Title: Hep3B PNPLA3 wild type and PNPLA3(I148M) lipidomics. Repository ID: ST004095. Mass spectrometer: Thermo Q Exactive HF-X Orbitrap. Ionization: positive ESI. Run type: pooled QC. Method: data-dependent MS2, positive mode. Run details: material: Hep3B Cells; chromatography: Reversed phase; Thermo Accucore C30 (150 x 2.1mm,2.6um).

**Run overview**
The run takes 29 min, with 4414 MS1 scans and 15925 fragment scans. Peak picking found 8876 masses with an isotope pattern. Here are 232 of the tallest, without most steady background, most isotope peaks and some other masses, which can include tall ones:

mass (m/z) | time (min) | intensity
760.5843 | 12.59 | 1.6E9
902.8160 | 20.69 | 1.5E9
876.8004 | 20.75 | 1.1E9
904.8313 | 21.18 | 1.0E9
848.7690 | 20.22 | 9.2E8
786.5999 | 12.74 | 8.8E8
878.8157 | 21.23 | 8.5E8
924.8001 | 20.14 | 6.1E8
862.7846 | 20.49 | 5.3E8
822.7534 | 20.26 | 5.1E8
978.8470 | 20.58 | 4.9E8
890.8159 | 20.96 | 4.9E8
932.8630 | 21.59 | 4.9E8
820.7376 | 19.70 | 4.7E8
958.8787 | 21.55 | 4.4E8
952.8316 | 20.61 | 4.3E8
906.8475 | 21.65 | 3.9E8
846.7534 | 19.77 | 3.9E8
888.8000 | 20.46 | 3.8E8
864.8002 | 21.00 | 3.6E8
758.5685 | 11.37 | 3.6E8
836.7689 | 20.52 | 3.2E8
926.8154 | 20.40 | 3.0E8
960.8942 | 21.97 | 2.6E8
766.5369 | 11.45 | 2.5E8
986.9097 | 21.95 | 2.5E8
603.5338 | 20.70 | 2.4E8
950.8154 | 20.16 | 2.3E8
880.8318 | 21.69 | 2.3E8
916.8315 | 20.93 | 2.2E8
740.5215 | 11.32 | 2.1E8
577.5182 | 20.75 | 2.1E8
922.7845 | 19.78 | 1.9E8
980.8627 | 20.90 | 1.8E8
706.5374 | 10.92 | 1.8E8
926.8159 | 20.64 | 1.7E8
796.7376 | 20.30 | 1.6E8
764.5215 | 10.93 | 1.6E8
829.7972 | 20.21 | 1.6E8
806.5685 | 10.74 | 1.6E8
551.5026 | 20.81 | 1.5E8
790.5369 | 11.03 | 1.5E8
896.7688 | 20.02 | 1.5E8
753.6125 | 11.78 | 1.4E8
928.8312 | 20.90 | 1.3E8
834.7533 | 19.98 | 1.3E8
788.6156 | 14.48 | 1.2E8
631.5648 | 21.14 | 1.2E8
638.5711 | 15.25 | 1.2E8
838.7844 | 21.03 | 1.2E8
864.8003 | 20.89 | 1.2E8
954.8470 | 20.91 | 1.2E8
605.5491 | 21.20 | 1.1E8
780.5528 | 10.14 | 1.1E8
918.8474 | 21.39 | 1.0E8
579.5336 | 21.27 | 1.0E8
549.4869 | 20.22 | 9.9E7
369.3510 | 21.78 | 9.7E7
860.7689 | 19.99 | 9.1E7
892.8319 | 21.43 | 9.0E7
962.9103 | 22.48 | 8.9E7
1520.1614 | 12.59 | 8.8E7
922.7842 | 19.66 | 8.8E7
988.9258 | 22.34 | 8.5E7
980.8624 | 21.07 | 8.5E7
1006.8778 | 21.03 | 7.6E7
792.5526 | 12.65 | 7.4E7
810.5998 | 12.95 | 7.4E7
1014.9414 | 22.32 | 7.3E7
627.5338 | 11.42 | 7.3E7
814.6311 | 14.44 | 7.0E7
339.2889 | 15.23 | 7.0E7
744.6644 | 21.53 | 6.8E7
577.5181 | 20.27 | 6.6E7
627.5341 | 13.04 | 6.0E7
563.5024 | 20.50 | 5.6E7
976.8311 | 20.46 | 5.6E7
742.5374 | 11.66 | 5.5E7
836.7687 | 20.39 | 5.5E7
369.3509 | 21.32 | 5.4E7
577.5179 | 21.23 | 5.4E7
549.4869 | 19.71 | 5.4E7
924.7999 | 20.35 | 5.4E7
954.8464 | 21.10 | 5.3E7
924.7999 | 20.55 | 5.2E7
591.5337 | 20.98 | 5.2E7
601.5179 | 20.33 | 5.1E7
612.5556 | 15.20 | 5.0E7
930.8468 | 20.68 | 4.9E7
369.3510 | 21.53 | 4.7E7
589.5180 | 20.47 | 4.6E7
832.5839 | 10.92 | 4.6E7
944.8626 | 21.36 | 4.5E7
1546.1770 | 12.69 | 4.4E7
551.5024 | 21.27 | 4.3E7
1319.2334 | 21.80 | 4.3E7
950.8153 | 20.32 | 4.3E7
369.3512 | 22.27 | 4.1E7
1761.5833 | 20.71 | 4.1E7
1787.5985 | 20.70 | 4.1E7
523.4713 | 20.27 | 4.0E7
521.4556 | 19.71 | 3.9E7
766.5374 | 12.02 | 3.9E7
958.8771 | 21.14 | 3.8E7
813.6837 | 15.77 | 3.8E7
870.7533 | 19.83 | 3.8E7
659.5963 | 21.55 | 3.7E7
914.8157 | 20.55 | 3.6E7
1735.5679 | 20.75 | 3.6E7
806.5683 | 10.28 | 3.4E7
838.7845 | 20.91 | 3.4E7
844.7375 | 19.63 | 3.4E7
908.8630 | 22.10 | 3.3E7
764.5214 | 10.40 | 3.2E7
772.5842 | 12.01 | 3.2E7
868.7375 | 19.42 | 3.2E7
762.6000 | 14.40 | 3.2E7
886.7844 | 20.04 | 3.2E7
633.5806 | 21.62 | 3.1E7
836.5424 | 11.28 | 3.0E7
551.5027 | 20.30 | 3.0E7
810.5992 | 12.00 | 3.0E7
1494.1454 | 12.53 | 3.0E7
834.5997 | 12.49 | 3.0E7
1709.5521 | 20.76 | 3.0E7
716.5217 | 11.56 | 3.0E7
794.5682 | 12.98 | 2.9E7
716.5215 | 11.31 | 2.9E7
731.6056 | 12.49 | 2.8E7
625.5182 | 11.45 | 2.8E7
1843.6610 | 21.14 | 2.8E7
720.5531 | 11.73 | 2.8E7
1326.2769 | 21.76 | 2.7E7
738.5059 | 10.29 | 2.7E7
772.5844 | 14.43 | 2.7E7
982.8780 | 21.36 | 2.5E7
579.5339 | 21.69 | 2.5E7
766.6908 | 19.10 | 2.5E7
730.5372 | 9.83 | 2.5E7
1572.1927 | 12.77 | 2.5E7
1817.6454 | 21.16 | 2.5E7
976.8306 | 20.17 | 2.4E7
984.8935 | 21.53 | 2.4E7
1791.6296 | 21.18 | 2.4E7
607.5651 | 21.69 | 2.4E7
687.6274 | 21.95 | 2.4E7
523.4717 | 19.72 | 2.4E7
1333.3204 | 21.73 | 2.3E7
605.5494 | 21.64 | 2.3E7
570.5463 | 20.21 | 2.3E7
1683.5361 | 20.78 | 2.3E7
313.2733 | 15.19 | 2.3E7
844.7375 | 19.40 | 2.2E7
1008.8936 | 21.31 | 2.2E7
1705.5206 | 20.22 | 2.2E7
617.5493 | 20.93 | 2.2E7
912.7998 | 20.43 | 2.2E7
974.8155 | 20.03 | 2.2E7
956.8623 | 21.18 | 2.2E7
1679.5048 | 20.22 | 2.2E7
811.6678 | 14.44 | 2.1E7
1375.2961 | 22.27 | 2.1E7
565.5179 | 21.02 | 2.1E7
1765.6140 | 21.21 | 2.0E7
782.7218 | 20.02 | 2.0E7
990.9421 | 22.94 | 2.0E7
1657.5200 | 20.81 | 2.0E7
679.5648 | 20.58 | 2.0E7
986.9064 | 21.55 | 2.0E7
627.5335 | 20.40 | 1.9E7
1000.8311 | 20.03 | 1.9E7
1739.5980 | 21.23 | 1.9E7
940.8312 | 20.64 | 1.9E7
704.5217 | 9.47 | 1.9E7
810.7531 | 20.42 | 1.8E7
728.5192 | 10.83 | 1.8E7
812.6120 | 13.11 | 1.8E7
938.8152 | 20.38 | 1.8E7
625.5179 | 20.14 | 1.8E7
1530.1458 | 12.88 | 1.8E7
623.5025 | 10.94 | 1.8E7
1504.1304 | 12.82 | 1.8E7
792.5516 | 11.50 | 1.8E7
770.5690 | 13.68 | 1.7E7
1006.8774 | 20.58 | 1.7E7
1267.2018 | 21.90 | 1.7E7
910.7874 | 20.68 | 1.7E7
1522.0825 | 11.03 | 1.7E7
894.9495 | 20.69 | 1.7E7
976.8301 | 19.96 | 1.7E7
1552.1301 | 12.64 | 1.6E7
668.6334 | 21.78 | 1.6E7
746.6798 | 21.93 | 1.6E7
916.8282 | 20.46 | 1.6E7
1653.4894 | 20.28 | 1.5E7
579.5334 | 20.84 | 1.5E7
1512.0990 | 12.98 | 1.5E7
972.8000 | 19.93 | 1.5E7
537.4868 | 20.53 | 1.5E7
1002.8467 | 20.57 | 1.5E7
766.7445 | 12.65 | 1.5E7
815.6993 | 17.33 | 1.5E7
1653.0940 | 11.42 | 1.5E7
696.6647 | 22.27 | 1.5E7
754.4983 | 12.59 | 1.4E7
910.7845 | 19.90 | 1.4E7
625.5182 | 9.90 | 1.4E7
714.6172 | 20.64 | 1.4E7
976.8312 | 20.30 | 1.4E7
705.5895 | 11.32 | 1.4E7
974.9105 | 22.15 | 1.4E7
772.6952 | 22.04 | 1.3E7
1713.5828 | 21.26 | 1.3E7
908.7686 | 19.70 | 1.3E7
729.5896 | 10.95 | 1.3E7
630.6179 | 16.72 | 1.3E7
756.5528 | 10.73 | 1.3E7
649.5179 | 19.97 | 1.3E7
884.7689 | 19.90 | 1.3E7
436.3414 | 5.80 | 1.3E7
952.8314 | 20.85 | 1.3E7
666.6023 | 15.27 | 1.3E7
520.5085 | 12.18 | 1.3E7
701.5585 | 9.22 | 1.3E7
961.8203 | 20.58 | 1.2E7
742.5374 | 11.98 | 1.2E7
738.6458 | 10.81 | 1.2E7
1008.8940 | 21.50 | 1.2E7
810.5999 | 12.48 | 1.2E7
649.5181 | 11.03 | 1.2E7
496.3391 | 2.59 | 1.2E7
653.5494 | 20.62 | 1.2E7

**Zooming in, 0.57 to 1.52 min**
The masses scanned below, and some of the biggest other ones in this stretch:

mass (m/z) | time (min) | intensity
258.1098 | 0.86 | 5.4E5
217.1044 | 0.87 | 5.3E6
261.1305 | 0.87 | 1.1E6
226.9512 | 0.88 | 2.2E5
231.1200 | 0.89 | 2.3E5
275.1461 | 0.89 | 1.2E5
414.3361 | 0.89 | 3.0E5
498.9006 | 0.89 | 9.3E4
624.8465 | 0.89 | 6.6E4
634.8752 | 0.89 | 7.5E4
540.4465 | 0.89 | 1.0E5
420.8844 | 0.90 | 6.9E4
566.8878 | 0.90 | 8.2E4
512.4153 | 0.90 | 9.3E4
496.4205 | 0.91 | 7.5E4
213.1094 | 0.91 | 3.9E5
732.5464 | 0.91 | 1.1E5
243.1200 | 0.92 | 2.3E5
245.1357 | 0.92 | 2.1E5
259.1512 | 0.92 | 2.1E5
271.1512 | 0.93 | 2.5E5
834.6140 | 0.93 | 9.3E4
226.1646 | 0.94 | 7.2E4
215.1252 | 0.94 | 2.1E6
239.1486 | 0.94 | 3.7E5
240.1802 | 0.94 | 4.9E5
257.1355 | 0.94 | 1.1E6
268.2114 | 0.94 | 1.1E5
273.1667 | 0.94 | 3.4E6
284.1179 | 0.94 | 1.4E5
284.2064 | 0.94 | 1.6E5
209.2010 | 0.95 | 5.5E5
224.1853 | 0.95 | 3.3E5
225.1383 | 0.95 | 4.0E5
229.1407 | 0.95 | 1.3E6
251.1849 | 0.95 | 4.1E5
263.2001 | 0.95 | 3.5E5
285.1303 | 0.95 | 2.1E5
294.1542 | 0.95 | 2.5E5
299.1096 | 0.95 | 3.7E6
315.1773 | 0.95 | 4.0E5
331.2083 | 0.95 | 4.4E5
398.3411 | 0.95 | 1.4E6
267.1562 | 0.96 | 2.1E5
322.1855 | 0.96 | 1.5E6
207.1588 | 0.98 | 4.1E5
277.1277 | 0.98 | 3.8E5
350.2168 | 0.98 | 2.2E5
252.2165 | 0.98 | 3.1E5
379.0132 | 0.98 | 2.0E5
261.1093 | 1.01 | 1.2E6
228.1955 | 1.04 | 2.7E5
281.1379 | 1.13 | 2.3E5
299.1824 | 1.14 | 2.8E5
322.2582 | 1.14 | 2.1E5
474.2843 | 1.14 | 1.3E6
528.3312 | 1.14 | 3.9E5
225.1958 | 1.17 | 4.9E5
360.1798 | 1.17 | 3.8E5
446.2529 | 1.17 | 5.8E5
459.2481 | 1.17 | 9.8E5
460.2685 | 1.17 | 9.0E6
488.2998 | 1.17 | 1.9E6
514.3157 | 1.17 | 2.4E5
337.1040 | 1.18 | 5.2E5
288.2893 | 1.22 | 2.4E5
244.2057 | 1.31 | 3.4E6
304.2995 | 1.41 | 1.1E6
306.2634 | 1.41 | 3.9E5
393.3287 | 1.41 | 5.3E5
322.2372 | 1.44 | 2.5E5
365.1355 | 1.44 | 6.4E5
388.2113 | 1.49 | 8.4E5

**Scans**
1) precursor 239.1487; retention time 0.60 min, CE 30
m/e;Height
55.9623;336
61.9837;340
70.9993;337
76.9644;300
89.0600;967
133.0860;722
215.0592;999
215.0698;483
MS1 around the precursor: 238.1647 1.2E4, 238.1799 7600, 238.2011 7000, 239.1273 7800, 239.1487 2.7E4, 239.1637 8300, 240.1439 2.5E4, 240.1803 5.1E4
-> Ion formula probably C10H23O6+. Some main peaks are unassigned, so the spectrum may be mixed.

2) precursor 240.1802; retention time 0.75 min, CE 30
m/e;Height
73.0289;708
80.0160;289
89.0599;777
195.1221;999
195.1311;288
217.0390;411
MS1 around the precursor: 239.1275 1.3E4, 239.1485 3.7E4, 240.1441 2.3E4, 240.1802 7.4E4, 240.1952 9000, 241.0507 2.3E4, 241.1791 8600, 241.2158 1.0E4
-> Ion formula C10H26NO5+; adduct and structure open. This scan alone may not settle the call.

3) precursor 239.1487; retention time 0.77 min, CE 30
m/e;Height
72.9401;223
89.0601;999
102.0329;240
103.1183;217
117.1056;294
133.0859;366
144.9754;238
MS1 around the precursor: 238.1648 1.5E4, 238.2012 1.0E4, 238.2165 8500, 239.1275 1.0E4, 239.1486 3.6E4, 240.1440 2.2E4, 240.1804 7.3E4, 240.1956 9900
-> [M+H]+ of C10H22O6; best candidate, uncertain: pentaethylene glycol, OCCOCCOCCOCCOCCO.
Possible structures for C10H22O6 [M+H]+ (probability):
0.51 pentaethylene glycol, OCCOCCOCCOCCOCCO
0.49 something else
Peaks:
89.0601 C4H9O2+
133.0859 C6H13O3+

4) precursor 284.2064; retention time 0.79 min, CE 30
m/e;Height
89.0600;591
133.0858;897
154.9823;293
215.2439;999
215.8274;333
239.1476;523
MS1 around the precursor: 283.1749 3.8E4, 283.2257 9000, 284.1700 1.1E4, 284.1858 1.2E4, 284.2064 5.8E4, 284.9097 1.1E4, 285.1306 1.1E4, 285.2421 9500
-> Ion formula probably C12H30NO6+. The call may need more than this one scan.

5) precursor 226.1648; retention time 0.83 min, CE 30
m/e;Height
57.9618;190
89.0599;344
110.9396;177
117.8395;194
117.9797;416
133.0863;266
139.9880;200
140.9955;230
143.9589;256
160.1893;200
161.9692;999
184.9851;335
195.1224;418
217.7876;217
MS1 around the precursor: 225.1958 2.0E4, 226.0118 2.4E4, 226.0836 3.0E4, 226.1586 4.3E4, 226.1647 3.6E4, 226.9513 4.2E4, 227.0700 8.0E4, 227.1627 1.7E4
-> Mass differences fit CH5N to 195.1224. The spectrum may be mixed.

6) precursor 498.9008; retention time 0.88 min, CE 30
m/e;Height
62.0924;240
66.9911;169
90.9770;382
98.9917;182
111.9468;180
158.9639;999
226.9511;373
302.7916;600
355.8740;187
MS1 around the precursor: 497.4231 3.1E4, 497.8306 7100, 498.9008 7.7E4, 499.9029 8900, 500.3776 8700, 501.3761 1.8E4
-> Likely salt cluster ion.

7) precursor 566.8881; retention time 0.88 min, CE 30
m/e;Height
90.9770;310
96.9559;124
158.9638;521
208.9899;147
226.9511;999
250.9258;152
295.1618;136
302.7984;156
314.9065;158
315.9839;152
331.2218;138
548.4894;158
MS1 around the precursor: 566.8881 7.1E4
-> Likely salt cluster ion.

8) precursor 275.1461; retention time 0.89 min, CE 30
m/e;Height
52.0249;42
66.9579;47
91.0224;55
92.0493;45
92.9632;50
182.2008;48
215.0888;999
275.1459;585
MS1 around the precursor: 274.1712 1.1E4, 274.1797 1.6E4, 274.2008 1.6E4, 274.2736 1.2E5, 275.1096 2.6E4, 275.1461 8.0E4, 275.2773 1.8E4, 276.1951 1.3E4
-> Ion formula C11H24NaO6+; adduct and structure open. Another ion of the same compound would help confirm this.
Peaks:
215.0888 C8H16NaO5+
275.1459 precursor

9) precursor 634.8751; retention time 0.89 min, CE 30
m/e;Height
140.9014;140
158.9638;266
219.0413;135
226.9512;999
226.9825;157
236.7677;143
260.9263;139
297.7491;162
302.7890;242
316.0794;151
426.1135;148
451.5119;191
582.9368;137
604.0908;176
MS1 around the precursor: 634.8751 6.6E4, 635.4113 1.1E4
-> Likely salt cluster ion.

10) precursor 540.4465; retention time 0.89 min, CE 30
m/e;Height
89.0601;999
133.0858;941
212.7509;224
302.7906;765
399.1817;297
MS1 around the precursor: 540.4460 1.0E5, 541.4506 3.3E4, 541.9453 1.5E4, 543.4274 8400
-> No confident match or formula.

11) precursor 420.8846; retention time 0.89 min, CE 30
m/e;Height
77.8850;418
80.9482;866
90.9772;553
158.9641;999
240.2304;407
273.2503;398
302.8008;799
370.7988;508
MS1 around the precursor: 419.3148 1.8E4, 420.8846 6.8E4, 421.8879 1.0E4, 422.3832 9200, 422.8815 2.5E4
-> Likely inorganic or metal-containing ion.

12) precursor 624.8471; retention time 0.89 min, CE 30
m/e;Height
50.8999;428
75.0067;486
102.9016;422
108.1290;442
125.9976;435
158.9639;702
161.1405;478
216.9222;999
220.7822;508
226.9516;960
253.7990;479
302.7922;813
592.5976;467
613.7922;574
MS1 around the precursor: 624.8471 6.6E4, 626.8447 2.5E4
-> Likely inorganic or metal-containing ion.

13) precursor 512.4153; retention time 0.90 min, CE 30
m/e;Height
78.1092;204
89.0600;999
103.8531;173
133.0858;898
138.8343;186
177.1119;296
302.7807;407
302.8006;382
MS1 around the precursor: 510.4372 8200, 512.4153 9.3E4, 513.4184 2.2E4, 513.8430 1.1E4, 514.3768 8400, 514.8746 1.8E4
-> No annotation.

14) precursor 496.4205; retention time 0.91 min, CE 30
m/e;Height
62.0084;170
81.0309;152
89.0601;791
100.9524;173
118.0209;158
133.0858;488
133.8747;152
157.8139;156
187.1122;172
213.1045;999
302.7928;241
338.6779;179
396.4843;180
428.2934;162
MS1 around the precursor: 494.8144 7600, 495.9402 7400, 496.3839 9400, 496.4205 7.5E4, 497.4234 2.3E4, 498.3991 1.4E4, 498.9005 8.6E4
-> Not annotated.

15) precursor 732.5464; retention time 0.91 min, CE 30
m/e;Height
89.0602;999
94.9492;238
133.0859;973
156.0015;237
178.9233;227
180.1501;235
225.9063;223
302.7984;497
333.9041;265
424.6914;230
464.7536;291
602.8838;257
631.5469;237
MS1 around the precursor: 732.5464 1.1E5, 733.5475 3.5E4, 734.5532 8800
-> Ion formula probably C36H78NO13+. This scan alone may not settle the call. Some main peaks are unassigned, so the spectrum may be mixed.

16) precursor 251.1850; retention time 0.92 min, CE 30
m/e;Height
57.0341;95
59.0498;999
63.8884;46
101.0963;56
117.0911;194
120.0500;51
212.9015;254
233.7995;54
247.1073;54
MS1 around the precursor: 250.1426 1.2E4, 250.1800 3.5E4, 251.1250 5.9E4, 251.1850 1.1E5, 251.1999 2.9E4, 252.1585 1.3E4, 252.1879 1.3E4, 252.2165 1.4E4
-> [M+H]+ of C12H26O5; best candidate, uncertain: Tetrapropylene glycol, CC(O)COC(C)COC(C)COC(C)CO. Likely class: Organooxygen compounds.
Possible structures for C12H26O5 [M+H]+ (probability):
0.50 Tetrapropylene glycol, CC(O)COC(C)COC(C)COC(C)CO
0.07 CC(O)COCC(C)OC(C)COCC(C)O
0.06 1-[2-[2-(2-hydroxypropoxy)propoxy]propoxy]propan-2-ol, CC(O)COCC(C)OCC(C)OCC(C)O
0.04 3-[3-[3-(3-hydroxypropoxy)propoxy]propoxy]propan-1-ol, OCCCOCCCOCCCOCCCO
0.33 something else
Peaks:
57.0341 C3H5O+
59.0498 C3H7O+
101.0963 C6H13O+
117.0911 C6H13O2+

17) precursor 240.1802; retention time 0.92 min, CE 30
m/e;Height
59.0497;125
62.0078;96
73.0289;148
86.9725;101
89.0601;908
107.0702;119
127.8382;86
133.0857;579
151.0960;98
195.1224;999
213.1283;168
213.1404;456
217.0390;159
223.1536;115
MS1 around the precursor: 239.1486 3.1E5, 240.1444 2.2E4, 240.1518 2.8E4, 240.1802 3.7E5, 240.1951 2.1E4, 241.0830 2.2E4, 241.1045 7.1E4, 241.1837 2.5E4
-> Likely 3,6,9,12-Tetraoxatetradecan-1-ol, CCOCCOCCOCCOCCO (C10H22O5, [M+NH4]+). Likely class: Organooxygen compounds.
Possible structures for C10H22O5 [M+NH4]+ (probability):
0.73 3,6,9,12-Tetraoxatetradecan-1-ol, CCOCCOCCOCCOCCO
0.27 something else
Peaks:
59.0497 C3H7O+
73.0289 C3H5O2+
89.0601 C4H9O2+
107.0702 C4H11O3+ (*OCCOCCO)
151.0960 C6H15O4+ (*OCCOCCOCCO)
195.1224 C8H19O5+
223.1536 C10H23O5+

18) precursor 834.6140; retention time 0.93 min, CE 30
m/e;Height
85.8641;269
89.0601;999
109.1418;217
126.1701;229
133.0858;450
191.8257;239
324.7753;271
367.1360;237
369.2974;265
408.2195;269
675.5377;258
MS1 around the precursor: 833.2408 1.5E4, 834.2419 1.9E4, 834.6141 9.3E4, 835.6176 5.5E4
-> No confident match or formula.

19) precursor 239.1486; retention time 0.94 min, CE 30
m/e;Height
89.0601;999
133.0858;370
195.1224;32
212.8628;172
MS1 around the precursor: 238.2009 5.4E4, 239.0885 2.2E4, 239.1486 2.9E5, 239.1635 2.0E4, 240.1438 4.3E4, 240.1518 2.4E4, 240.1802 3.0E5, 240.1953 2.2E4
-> Likely pentaethylene glycol, OCCOCCOCCOCCOCCO (C10H22O6, [M+H]+). Likely class: Organooxygen compounds.
Possible structures for C10H22O6 [M+H]+ (probability):
0.88 pentaethylene glycol, OCCOCCOCCOCCOCCO
0.12 something else
Peaks:
89.0601 C4H9O2+ (*CCOCCO)
133.0858 C6H13O3+ (*CCOCCOCCO)

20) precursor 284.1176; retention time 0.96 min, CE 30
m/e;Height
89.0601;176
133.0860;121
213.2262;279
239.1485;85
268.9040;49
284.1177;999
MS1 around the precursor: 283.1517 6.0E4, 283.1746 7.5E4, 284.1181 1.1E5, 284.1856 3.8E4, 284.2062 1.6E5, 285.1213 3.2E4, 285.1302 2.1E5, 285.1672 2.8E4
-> Not annotated. The spectrum may be mixed.

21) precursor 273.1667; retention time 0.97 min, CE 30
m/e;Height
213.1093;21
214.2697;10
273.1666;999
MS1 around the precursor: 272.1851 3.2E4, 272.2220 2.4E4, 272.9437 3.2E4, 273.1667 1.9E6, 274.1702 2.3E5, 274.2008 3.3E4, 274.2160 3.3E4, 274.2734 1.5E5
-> Appears at about the same time as scan 16, and the two masses fit one molecule, C12H26O5, as [M+H]+ there and [M+Na]+ here. The ion is then C12H26NaO5+.
Peaks:
213.1093 C9H18NaO4+
273.1666 precursor

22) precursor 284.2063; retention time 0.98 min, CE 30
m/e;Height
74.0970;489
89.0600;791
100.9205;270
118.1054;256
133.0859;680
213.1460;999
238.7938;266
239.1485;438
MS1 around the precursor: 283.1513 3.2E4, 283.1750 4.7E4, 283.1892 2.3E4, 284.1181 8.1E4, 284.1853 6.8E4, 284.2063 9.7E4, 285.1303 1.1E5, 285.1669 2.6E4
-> Ion formula probably C12H30NO6+. The call may need more than this one scan. The spectrum may be mixed.
Peaks:
89.0600 C4H9O2+
133.0859 C6H13O3+
239.1485 C10H23O6+

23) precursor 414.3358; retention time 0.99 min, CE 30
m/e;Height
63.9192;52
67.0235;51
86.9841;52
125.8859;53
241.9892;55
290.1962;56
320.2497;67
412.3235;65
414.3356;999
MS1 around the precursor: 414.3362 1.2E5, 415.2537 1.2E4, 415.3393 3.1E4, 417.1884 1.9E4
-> Ion formula probably C27H44NO2+.

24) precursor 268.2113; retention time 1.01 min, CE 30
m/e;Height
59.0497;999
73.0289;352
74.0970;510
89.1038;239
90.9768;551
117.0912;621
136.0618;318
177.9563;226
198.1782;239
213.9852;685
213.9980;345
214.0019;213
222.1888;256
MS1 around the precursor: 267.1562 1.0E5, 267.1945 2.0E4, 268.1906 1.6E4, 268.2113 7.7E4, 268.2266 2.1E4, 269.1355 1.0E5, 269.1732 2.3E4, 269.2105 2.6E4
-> Elutes with scan 16, and together they fit one molecule, C12H26O5, as [M+H]+ there and [M+NH4]+ here. Going by this scan only: No annotation.

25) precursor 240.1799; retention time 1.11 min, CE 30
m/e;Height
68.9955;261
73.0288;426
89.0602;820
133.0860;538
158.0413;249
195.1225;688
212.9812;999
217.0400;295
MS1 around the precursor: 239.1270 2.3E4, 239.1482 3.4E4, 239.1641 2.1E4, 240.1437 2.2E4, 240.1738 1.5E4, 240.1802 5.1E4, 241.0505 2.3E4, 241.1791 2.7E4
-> Ion formula C10H26NO5+; adduct and structure open. This scan alone may not settle the call. The spectrum may be mixed.

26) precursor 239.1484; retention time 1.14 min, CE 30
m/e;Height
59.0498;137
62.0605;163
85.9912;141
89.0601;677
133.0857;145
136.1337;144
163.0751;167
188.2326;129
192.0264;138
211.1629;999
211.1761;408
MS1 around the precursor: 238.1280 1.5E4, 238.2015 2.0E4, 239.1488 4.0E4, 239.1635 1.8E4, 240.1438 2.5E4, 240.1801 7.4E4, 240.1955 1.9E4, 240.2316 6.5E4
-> Ion formula probably C10H23O6+. The call may need more than this one scan. Some main peaks are unassigned, so the spectrum may be mixed.

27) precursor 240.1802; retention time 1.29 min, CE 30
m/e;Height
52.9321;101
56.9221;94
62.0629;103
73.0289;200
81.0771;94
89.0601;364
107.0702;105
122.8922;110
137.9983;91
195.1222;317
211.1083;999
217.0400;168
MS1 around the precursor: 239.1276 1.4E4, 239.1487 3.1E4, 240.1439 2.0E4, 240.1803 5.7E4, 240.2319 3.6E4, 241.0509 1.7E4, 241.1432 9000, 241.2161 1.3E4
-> Ion formula probably C10H26NO5+. The call may need more than this one scan. The spectrum may be mixed.

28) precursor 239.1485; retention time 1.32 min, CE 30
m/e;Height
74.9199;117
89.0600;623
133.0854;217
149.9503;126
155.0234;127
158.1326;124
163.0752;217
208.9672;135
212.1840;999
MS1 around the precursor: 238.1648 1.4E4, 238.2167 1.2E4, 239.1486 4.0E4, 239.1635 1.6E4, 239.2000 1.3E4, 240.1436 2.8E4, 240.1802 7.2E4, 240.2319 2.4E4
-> Ion formula probably C10H23O6+. The call may need more than this one scan. Some main peaks are unassigned, so the spectrum may be mixed. The spectrum may be mixed.

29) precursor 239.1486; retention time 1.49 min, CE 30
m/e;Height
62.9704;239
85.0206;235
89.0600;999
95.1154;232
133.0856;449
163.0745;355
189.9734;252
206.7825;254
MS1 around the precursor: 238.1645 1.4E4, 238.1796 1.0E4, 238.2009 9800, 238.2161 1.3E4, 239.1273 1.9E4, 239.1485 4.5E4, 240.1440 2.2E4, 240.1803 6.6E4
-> [M+H]+ of C10H22O6; best candidate, uncertain: pentaethylene glycol, OCCOCCOCCOCCOCCO. Some main peaks are unassigned, so the spectrum may be mixed.

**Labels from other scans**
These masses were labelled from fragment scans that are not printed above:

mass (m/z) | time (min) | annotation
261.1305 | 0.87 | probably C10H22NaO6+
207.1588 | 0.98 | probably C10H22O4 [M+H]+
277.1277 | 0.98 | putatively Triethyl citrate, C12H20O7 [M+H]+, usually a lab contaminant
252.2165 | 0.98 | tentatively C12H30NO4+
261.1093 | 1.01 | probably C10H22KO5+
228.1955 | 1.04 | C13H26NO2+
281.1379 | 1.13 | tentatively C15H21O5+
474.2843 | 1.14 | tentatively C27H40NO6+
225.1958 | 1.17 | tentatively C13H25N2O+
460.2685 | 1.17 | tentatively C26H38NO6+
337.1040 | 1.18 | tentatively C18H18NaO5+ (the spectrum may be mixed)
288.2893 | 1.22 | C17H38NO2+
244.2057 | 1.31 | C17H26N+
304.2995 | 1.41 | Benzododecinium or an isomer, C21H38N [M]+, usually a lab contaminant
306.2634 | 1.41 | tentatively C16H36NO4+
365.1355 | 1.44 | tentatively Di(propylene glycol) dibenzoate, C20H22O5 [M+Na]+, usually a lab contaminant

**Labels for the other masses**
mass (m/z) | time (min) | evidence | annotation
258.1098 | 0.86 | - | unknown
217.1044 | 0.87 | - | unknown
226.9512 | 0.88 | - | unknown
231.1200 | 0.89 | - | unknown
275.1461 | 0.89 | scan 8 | probably C11H24NaO6+
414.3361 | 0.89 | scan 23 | tentatively C27H44NO2+
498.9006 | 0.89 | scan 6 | probably a salt cluster ion
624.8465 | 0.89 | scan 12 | probably an inorganic or metal-containing ion
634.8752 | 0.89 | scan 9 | probably a salt cluster ion
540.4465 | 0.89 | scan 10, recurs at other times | unknown (perhaps background, or a peak's tail)
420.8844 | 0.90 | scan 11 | probably an inorganic or metal-containing ion
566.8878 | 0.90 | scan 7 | probably a salt cluster ion
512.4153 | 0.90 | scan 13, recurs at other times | unknown (perhaps background, or a peak's tail)
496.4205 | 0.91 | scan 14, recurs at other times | unknown (perhaps background, or a peak's tail)
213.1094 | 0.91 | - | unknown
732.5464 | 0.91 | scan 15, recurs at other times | tentatively C36H78NO13+ (the spectrum may be mixed) (perhaps background, or a peak's tail)
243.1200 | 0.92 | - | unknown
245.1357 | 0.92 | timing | probably [M+Na]+ of the molecule that gives 240.1802 (likely 3,6,9,12-Tetraoxatetradecan-1-ol), usually a lab contaminant
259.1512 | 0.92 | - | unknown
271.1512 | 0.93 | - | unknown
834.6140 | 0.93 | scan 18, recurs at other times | unknown (perhaps background, or a peak's tail)
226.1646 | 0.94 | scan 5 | unknown
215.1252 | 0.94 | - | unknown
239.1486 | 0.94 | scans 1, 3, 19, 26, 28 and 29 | likely pentaethylene glycol, C10H22O6 [M+H]+, usually a lab contaminant
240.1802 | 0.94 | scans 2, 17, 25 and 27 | likely 3,6,9,12-Tetraoxatetradecan-1-ol, C10H22O5 [M+NH4]+, usually a lab contaminant
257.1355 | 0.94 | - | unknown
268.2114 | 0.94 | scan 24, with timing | probably [M+NH4]+ of the molecule that gives 251.1849 (tentatively Tetrapropylene glycol), usually a lab contaminant
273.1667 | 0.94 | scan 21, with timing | probably [M+Na]+ of the molecule that gives 251.1849 (tentatively Tetrapropylene glycol), usually a lab contaminant
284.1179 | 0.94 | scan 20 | unknown
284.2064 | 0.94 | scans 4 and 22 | tentatively C12H30NO6+
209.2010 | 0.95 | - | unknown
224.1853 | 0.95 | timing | probably [M+NH4]+ of the molecule that gives 207.1588 (C10H22O4)
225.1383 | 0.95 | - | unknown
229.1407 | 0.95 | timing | probably [M+Na]+ of the molecule that gives 207.1588 (C10H22O4)
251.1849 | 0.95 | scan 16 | tentatively Tetrapropylene glycol, C12H26O5 [M+H]+, usually a lab contaminant
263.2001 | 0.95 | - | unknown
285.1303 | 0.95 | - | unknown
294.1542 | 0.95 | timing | probably [M+NH4]+ of the molecule that gives 277.1277 (putatively Triethyl citrate), usually a lab contaminant
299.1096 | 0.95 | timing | probably [M+Na]+ of the molecule that gives 277.1277 (putatively Triethyl citrate), usually a lab contaminant
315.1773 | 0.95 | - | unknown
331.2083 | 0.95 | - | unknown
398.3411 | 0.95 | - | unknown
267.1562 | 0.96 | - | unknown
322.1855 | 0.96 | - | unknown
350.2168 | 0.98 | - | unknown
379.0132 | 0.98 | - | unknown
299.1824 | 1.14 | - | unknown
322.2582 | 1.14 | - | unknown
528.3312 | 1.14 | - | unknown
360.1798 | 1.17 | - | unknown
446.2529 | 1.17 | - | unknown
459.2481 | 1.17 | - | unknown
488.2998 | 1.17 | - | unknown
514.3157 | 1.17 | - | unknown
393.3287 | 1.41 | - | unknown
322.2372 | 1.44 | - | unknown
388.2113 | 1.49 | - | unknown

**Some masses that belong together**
- At 0.94 min, 2 masses probably come from one molecule, likely 3,6,9,12-Tetraoxatetradecan-1-ol (C10H22O5), usually a lab contaminant: 240.1802 [M+NH4]+ and 245.1357 [M+Na]+.
- At 0.95 min, 3 masses probably come from one molecule, tentatively Tetrapropylene glycol (C12H26O5), usually a lab contaminant: 251.1849 [M+H]+, 273.1667 [M+Na]+ and 268.2114 [M+NH4]+.
- At 0.98 min, 3 masses probably come from one molecule, putatively Triethyl citrate (C12H20O7), usually a lab contaminant: 277.1277 [M+H]+, 299.1096 [M+Na]+ and 294.1542 [M+NH4]+.
- At 0.98 min, 3 masses probably come from one molecule, C10H22O4: 207.1588 [M+H]+, 229.1407 [M+Na]+ and 224.1853 [M+NH4]+.